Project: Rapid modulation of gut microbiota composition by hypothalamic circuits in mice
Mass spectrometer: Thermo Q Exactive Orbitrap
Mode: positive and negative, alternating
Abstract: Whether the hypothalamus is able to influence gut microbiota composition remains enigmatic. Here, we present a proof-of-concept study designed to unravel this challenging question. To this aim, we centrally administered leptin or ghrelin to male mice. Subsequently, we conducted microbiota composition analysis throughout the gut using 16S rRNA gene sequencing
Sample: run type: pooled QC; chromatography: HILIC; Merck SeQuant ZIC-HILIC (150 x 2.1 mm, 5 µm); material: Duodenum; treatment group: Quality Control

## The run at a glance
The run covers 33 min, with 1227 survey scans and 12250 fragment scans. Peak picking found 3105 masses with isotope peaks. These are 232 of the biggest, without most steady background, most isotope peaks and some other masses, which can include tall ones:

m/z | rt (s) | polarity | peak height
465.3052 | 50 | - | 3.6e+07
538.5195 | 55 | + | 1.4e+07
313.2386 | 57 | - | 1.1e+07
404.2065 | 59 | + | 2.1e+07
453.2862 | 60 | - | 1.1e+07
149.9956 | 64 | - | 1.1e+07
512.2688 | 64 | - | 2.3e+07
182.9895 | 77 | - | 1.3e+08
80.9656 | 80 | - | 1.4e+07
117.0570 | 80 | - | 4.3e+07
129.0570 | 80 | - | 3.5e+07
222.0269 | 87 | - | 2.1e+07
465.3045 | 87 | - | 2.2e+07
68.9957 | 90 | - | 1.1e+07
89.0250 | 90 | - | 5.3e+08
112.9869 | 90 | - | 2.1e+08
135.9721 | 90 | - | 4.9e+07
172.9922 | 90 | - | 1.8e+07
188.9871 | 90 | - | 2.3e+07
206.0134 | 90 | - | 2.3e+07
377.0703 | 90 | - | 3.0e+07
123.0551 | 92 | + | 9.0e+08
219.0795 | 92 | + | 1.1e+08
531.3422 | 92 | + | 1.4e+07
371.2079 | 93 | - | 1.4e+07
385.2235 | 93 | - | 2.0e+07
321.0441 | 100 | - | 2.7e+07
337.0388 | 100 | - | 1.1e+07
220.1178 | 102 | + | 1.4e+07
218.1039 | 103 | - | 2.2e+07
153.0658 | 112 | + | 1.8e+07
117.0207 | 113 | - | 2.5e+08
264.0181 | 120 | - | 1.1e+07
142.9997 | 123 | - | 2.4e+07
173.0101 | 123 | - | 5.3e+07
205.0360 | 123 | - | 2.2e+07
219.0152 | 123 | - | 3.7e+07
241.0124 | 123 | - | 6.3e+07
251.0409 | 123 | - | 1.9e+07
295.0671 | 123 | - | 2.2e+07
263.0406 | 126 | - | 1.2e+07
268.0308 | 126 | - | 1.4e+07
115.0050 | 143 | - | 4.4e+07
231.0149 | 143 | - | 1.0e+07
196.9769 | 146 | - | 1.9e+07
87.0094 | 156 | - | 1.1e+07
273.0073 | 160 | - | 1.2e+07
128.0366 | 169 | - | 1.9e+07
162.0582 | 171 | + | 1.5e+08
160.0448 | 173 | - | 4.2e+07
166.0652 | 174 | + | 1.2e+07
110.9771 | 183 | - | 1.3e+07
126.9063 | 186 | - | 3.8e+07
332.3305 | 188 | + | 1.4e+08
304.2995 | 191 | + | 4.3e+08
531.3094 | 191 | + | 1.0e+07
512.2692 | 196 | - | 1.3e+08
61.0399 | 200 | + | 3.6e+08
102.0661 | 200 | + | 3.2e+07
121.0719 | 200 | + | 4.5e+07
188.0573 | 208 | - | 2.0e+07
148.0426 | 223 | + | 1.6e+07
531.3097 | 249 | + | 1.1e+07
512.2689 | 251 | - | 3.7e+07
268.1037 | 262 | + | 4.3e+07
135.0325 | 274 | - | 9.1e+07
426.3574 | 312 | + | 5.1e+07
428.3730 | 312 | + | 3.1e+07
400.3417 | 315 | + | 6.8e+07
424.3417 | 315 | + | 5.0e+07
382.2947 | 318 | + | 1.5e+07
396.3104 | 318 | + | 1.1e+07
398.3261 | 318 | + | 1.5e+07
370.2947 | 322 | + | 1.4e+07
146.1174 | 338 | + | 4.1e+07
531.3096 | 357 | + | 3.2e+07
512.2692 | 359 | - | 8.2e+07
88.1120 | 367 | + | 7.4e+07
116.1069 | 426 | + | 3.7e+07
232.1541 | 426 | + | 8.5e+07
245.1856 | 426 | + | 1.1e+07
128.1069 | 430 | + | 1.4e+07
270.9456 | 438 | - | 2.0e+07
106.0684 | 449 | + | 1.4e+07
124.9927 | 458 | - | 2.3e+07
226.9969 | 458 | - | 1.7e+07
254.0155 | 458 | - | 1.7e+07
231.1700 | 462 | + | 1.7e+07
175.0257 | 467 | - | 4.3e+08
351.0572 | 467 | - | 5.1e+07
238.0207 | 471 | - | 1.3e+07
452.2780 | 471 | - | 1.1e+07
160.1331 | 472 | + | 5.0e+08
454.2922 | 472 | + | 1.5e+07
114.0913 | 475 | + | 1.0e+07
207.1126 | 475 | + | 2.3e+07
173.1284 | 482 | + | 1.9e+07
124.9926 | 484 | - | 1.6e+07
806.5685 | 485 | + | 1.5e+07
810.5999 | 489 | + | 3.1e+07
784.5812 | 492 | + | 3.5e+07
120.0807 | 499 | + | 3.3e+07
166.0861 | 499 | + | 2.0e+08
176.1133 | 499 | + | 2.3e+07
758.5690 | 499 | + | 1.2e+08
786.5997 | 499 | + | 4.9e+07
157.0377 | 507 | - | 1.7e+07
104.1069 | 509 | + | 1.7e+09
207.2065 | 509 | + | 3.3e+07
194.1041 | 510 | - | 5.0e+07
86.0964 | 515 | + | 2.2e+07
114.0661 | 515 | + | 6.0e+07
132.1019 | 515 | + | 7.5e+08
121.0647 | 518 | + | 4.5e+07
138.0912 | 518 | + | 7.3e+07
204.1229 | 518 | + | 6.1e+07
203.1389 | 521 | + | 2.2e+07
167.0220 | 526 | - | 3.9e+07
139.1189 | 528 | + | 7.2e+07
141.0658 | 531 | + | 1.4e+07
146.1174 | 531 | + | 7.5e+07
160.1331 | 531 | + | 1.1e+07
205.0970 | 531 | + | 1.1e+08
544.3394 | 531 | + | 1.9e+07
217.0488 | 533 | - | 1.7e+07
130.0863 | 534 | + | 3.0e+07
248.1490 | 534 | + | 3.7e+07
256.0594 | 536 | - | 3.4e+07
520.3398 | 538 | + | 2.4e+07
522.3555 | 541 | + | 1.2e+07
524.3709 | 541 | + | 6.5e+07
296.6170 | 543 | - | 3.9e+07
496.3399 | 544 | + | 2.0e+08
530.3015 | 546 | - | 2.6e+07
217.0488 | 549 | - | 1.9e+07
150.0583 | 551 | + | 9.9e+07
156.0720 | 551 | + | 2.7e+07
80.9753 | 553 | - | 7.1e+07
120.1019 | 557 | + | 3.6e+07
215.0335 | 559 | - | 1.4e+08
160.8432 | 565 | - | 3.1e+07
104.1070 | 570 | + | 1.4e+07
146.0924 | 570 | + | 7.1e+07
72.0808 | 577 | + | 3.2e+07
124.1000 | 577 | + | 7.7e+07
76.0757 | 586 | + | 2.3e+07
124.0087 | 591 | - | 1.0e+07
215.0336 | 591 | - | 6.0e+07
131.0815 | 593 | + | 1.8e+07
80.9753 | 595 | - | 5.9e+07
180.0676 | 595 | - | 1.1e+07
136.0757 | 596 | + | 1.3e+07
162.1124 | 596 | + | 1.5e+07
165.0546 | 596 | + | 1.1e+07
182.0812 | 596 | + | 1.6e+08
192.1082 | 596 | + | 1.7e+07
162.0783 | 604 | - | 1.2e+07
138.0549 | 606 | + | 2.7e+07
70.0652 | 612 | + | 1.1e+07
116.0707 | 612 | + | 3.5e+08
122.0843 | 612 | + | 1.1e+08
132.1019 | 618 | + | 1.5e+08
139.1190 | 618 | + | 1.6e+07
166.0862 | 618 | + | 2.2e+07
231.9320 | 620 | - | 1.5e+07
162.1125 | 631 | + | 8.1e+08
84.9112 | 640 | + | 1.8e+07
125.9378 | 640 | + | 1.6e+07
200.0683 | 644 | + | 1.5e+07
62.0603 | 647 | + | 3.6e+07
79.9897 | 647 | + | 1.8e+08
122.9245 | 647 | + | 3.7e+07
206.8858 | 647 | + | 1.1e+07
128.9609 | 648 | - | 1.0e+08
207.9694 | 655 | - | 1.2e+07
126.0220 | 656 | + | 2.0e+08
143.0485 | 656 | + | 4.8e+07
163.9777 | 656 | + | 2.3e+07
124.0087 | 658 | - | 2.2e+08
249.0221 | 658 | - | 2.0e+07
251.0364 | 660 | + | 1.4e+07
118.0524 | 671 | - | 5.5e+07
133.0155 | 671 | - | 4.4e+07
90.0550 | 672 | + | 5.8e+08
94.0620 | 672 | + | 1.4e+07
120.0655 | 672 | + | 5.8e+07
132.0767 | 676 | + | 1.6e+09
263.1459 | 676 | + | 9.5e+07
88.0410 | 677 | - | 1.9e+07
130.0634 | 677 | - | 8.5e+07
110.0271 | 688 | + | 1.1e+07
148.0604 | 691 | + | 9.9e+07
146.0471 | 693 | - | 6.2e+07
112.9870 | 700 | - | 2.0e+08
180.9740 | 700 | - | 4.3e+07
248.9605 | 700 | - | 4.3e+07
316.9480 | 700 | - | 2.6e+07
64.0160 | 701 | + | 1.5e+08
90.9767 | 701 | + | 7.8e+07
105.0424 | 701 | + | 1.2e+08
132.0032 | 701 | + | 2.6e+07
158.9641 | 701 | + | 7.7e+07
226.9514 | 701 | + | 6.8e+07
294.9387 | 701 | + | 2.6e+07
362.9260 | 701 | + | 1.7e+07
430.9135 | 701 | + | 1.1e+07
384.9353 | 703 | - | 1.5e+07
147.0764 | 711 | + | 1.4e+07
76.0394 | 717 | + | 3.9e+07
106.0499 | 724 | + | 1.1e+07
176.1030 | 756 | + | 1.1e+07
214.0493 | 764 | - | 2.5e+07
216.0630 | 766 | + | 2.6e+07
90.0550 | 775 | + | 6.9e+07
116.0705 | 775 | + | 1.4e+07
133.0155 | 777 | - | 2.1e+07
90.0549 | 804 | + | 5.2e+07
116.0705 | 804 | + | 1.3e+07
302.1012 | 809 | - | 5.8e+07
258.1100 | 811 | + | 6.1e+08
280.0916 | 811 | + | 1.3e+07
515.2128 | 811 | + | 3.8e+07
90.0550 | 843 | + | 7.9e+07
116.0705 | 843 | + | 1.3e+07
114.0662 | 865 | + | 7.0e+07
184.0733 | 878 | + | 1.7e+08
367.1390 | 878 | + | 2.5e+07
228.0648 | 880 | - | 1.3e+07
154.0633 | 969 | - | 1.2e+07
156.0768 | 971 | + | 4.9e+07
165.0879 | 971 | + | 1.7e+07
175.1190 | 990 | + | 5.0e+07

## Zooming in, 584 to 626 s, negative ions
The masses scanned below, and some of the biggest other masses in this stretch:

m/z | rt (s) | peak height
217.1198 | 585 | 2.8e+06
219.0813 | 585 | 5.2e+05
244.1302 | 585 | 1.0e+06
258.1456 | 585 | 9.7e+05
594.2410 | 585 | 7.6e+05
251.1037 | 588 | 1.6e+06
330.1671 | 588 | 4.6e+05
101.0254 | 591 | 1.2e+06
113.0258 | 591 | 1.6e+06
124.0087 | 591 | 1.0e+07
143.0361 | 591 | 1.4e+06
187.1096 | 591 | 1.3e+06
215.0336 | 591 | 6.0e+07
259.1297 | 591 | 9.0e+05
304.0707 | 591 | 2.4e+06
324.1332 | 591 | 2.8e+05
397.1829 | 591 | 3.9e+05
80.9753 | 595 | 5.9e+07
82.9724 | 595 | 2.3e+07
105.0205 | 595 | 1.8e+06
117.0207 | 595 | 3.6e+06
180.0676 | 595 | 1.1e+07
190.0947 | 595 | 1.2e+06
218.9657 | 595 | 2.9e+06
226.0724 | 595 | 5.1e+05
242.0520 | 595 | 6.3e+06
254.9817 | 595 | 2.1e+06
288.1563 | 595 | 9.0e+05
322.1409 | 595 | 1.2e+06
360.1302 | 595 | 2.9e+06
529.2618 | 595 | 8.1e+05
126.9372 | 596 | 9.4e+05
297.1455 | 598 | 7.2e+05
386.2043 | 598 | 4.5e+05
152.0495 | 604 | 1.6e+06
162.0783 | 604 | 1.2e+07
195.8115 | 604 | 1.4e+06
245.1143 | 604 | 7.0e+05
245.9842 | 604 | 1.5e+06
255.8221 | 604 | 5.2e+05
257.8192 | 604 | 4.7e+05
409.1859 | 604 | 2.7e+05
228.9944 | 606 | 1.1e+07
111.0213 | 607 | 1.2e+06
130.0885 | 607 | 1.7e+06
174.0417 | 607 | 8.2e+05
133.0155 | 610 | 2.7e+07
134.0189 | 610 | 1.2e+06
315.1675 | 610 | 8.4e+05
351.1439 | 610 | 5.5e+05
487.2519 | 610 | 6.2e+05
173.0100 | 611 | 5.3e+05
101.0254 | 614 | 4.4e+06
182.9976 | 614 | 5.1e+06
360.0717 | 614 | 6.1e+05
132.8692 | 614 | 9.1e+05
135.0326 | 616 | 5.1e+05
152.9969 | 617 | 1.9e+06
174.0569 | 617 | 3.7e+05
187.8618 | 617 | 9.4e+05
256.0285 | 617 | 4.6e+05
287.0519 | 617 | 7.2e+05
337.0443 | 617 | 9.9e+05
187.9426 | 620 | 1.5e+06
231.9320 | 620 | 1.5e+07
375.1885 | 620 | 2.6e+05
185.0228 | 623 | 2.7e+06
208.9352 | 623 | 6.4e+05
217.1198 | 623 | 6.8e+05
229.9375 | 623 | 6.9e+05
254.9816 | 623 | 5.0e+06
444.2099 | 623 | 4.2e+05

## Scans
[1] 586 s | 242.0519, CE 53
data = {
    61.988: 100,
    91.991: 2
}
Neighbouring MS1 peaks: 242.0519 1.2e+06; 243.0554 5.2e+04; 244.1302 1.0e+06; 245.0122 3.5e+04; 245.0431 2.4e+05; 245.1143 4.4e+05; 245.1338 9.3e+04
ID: Candidate ion formulas, none certain: C6H12NO9-, score 0.61. Losses from the precursor: C6H12O6 to 61.988.

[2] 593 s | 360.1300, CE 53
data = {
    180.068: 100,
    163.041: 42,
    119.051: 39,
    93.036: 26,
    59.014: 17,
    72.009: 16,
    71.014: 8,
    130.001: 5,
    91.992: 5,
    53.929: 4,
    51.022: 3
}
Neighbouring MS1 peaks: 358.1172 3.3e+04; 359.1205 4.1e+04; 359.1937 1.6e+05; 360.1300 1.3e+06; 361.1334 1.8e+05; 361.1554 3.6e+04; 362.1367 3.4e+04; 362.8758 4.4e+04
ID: Losses from the precursor: C6H12O6 to 180.068. Fragments with one fitting formula: 72.009 C2H2NO2-, 71.014 C3H3O2-, 59.014 C2H3O2-.

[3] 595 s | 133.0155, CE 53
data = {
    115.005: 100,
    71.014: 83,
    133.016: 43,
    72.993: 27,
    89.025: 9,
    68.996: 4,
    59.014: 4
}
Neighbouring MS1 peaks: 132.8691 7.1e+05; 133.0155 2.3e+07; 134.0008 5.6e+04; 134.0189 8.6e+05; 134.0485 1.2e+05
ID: Tentative composition C5HN4O-. A better scan would help confirm this.

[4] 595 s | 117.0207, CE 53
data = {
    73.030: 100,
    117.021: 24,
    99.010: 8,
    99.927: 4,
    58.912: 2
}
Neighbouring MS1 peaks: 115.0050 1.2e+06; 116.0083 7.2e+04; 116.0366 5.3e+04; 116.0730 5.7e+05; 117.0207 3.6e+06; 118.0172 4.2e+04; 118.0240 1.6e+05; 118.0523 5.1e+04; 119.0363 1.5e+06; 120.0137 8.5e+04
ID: Tentative composition C5HN4-. This ion alone may not settle the call.

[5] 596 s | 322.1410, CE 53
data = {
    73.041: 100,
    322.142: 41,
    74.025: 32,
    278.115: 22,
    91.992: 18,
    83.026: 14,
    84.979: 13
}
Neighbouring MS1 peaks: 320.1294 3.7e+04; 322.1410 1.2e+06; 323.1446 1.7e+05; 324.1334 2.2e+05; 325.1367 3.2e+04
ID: Ion C15H20N3O5-, likely [M-H]- of C15H21N3O5; structure open.
Peaks: 322.142 precursor; 278.115 C13H16N3O4- (loss of C2H4O); 83.026 C3H3N2O-; 74.025 C2H4NO2-; 73.041 C2H5N2O-
Ranked candidates for C15H21N3O5 [M-H]-: 17% Thr-Phe-Gly, CC(O)C(N)C(=O)NC(Cc1ccccc1)C(=O)NCC(=O)O; 14% Gly-Phe-Thr, CC(O)C(NC(=O)C(Cc1ccccc1)NC(=O)CN)C(=O)O; 69% none of these

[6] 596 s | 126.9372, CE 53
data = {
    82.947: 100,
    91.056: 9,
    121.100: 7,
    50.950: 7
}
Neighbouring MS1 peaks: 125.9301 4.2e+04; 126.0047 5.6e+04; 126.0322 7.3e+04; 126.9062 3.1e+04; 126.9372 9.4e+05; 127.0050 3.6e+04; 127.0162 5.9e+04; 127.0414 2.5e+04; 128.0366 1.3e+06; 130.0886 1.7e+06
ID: Likely inorganic or metal-containing ion.

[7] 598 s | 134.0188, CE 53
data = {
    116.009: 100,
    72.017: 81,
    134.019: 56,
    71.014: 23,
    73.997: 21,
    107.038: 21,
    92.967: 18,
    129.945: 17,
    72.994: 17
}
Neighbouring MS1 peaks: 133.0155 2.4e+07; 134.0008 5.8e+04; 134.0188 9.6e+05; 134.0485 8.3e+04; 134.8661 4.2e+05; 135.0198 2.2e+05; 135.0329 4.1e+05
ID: Tentative composition C5HN4O-. The selected precursor is its M+1 isotope peak.

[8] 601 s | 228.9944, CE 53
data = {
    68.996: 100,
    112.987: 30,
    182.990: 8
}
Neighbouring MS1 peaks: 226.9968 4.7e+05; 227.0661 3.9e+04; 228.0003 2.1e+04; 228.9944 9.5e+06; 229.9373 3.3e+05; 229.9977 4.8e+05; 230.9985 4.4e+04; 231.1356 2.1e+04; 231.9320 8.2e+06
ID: Tentative composition C4H3F6O4-.
Peaks: 182.990 C3HF6O2- (loss of CH2O2); 68.996 CF3- (loss of C3H3F3O4)

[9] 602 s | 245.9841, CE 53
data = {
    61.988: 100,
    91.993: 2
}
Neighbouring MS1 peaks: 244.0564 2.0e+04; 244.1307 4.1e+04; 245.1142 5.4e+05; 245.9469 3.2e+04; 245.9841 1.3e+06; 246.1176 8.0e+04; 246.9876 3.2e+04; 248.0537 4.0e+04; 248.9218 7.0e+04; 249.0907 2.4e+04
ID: Candidate ion formulas, none certain: C4H9NO7PS-, score 0.72.

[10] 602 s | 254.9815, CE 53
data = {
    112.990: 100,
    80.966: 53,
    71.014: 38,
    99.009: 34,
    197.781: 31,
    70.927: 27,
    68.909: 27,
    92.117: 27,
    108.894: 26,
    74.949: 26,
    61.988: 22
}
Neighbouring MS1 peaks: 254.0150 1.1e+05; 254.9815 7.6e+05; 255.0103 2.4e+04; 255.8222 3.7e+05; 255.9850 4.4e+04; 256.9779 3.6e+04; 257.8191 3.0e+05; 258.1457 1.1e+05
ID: Tentative composition C6H7O9S-. A better scan would help confirm this. Much of the strong signal is not assigned to this ion.

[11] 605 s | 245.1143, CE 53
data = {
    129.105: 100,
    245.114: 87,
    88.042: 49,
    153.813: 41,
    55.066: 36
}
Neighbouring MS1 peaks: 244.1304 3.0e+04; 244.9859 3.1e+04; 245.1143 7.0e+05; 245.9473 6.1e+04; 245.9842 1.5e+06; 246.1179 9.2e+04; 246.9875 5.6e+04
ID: The ion is C10H17N2O5-. A better scan would help confirm this. Much of the strong signal is not assigned to this ion.

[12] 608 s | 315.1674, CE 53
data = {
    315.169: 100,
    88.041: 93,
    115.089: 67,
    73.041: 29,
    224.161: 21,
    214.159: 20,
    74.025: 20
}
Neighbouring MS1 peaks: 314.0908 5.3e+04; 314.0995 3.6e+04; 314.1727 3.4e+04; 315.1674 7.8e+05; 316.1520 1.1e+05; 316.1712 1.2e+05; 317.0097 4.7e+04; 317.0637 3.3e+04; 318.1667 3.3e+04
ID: Ion C13H23N4O5-, likely [M-H]- of C13H24N4O5; structure open. A better scan would help confirm this.
Peaks: 315.169 precursor; 88.041 C3H6NO2-; 74.025 C2H4NO2-; 73.041 C2H5N2O-

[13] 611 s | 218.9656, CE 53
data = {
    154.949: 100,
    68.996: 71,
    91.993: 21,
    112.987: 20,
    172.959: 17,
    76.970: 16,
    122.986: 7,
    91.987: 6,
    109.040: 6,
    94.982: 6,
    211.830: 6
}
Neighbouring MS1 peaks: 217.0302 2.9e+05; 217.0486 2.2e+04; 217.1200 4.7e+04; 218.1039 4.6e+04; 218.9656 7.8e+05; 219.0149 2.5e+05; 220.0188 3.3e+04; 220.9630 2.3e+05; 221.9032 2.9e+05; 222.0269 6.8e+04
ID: Tentative composition C3H2ClF6O2-. A better scan would help confirm this. Much of the strong signal is not assigned to this ion.

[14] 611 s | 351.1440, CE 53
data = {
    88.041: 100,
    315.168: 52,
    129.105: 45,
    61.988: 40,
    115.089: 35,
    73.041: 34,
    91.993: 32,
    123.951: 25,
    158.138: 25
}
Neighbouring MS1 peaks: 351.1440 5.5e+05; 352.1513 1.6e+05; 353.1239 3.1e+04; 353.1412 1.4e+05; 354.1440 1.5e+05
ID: Comes out with scan 12, and the two masses fit one molecule, C13H24N4O5, as [M-H]- there and [M+Cl]- here. That would make the ion C13H24ClN4O5-.
Peaks: 315.168 C13H23N4O5- (loss of HCl); 88.041 C3H6NO2-; 73.041 C2H5N2O-

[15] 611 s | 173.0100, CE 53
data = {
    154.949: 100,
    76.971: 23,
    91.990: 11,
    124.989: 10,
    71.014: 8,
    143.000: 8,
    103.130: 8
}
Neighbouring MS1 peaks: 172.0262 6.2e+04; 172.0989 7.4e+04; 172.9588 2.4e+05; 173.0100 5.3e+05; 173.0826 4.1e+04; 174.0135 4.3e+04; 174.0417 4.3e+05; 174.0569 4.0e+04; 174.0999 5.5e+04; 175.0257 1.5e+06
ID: Likely inorganic or metal-containing ion. A better scan would help confirm this.

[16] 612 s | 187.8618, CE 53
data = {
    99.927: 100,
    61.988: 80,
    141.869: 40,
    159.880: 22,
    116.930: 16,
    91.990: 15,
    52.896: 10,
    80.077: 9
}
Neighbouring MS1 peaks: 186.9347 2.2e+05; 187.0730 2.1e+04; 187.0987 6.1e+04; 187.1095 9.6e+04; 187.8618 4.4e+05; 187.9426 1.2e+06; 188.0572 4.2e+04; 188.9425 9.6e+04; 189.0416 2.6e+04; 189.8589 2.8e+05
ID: Likely inorganic or metal-containing ion. The spectrum may be mixed.

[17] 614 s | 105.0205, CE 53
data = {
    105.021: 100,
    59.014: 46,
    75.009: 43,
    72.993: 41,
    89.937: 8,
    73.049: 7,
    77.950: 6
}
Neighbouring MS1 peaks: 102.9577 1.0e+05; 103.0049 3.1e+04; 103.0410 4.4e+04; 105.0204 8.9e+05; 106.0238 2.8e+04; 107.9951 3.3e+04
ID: Losses from the precursor: CH2O to 75.009, CH4O to 72.993. Fragments with one fitting formula: 75.009 C2H3O3-, 72.993 C2HO3-, 59.014 C2H3O2-.

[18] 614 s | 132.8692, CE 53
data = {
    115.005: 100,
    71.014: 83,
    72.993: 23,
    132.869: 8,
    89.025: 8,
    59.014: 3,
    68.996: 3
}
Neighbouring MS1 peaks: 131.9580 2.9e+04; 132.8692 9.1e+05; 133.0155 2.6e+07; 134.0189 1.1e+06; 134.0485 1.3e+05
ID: Unknown. The spectrum may be mixed.

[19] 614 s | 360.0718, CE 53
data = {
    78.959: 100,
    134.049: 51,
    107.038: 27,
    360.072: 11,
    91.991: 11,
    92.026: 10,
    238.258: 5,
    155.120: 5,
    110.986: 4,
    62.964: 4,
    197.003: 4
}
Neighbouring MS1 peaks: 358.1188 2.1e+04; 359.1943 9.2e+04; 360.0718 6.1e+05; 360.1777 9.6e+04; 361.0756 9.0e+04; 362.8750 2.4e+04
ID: [M-H]- of C11H16N5O7P; best candidate, uncertain: COP(=O)(O)OCC1OC(n2cnc3c(N)ncnc32)C(O)C1O. Likely class: Purine nucleotides.
Peaks: 360.072 precursor; 155.120 C8H15N2O-; 78.959 O3P-
Ranked candidates for C11H16N5O7P [M-H]-: 68% COP(=O)(O)OCC1OC(n2cnc3c(N)ncnc32)C(O)C1O; 7% COP(=O)(O)OC1C(CO)OC(n2cnc3c(N)ncnc32)C1O; 3% 2'-O-methyladenosine 5'-monophosphate, COC1C(O)C(COP(=O)(O)O)OC1n1cnc2c(N)ncnc21; 22% none of these

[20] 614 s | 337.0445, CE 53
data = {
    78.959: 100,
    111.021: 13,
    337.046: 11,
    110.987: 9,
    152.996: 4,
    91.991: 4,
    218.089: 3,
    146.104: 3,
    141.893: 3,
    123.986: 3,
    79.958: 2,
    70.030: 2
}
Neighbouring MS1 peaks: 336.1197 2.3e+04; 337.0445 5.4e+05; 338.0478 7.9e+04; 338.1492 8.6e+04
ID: Ion C10H14N2O9P-, likely [M-H]- of C10H15N2O9P; structure open. Likely class: Pyrimidine nucleotides.
Peaks: 337.046 precursor; 111.021 C2H8O3P-; 78.959 O3P-
Ranked candidates for C10H15N2O9P [M-H]-: 48% COP(=O)(O)OCC1OC(n2ccc(=O)[nH]c2=O)C(O)C1O; 3% COP(=O)(O)OC1C(CO)OC(n2ccc(=O)[nH]c2=O)C1O; 49% none of these

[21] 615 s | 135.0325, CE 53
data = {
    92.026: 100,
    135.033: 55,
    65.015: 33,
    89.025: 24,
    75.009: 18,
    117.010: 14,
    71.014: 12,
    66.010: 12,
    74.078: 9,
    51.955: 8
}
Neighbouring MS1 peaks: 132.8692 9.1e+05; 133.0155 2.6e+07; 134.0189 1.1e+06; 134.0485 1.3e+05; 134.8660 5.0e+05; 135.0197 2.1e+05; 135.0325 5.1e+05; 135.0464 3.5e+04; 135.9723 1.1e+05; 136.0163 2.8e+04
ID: Losses from the precursor: HNCO to 92.026. The spectrum may be mixed.

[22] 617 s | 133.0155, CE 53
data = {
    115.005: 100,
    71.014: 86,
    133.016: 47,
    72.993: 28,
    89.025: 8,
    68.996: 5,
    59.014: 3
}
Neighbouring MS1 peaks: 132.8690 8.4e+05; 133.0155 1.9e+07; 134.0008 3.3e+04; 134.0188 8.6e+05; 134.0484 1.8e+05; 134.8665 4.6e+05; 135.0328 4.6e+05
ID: Tentative composition C5HN4O-. A better scan would help confirm this.

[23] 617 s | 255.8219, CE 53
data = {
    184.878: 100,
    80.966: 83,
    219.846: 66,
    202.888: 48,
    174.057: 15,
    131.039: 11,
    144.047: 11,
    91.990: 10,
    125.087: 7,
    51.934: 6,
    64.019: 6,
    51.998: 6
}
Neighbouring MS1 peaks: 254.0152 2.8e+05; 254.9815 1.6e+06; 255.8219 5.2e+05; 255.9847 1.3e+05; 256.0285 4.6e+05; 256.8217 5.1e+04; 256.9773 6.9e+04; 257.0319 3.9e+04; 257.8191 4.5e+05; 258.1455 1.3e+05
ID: Likely inorganic or metal-containing ion. The spectrum may be mixed.

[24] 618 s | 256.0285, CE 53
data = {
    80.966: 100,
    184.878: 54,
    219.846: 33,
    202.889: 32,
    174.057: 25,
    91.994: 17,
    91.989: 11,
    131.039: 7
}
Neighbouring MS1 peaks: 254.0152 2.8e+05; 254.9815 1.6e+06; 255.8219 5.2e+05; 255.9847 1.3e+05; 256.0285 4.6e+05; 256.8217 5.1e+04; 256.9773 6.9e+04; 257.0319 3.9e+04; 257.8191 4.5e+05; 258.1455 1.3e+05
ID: Likely inorganic or metal-containing ion. The spectrum may be mixed.

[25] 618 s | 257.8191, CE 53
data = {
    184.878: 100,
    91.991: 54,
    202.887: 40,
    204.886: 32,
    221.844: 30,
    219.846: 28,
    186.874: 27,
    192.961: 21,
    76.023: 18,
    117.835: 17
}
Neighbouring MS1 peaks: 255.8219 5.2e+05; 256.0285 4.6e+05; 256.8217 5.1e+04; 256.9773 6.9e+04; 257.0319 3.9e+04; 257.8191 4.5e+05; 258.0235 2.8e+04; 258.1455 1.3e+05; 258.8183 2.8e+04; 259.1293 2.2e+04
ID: Likely inorganic or metal-containing ion.

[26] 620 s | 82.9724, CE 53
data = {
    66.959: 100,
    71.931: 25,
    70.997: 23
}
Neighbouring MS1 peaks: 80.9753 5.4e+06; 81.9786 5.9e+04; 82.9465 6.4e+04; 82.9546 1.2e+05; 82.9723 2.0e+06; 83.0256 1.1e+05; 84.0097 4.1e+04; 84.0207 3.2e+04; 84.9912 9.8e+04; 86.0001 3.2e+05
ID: Likely inorganic or metal-containing ion. A better scan would help confirm this.

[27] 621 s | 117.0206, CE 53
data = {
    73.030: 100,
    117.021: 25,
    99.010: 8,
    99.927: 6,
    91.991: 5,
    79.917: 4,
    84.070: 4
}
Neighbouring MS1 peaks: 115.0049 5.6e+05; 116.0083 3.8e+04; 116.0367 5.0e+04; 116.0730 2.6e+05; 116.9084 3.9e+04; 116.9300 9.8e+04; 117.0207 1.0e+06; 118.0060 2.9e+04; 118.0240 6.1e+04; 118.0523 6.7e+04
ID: Tentative composition C5HN4-. This ion alone may not settle the call.

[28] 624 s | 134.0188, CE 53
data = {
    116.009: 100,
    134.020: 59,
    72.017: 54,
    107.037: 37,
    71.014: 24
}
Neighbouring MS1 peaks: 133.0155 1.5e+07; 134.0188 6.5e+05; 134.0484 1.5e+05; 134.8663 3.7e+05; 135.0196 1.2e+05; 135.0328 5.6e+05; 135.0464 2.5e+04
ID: Tentative composition C5HN4O-. The selected precursor is its M+1 isotope peak.

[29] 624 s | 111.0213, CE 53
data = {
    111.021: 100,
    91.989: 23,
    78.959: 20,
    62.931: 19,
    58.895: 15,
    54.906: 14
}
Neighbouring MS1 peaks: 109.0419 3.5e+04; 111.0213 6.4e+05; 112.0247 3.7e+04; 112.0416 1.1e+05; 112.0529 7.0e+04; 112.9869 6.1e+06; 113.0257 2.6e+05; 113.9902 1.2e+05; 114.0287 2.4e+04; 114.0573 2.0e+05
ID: Likely inorganic or metal-containing ion.

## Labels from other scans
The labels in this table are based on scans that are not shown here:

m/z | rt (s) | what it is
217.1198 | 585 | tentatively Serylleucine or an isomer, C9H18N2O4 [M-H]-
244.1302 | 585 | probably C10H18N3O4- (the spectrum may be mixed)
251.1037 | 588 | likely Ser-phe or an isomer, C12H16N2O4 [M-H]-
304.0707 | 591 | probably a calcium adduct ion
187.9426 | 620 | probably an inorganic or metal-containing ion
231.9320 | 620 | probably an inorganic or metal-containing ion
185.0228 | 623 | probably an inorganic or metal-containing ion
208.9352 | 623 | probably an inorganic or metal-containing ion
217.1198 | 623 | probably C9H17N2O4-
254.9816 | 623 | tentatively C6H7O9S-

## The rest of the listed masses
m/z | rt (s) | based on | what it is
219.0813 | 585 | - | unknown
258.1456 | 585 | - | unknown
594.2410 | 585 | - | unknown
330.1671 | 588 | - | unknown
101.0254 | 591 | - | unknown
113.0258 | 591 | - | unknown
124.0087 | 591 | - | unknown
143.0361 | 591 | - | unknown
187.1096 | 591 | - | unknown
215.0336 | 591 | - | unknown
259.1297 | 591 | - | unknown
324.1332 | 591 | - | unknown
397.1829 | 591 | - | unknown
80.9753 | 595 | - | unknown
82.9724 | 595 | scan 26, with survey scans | probably an isotope peak of 80.9753
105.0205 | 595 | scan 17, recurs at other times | unknown (perhaps background, or a peak's tail)
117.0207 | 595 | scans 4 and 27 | tentatively C5HN4-
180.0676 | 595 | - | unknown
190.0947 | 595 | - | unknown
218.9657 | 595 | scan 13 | tentatively C3H2ClF6O2- (the spectrum may be mixed)
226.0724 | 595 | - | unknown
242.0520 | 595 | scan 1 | unknown
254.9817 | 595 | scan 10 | tentatively C6H7O9S- (the spectrum may be mixed)
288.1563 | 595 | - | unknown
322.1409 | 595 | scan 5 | probably C15H21N3O5 [M-H]-
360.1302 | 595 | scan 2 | unknown
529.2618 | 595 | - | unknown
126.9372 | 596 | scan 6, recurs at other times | probably an inorganic or metal-containing ion (perhaps background, or a peak's tail)
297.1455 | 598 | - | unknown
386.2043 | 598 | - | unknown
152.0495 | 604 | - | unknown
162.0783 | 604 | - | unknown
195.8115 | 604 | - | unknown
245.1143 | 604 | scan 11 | probably C10H17N2O5- (the spectrum may be mixed)
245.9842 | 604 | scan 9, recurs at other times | unknown (perhaps background, or a peak's tail)
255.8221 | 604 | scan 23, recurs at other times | probably an inorganic or metal-containing ion (perhaps background, or a peak's tail)
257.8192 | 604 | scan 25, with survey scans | probably an isotope peak of 255.8221
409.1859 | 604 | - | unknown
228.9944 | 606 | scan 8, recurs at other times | tentatively C4H3F6O4- (perhaps background, or a peak's tail)
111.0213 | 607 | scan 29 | probably an inorganic or metal-containing ion
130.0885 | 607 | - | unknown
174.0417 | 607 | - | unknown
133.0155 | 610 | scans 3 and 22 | tentatively C5HN4O-
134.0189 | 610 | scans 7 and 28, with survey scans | probably an isotope peak of 133.0155
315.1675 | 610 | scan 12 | probably C13H24N4O5 [M-H]-
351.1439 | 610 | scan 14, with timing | probably [M+Cl]- of the molecule that gives 315.1675 (C13H24N4O5)
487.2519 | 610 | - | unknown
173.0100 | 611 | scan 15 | probably an inorganic or metal-containing ion
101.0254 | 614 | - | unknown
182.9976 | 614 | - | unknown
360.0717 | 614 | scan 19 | tentatively COP(=O)(O)OCC1OC(n2cnc3c(N)ncnc32)C(O)C1O, C11H16N5O7P [M-H]-
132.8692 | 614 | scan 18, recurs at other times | unknown (perhaps background, or a peak's tail)
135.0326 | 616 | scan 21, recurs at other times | unknown (perhaps background, or a peak's tail)
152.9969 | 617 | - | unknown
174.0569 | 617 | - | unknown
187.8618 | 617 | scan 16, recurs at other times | probably an inorganic or metal-containing ion (perhaps background, or a peak's tail)
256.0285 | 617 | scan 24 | probably an inorganic or metal-containing ion
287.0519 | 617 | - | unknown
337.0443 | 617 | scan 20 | probably C10H15N2O9P [M-H]-
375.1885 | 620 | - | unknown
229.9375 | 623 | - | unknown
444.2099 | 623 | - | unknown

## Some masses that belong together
- At 610 s, 2 masses probably come from one molecule, C13H24N4O5: 315.1675 [M-H]- and 351.1439 [M+Cl]-.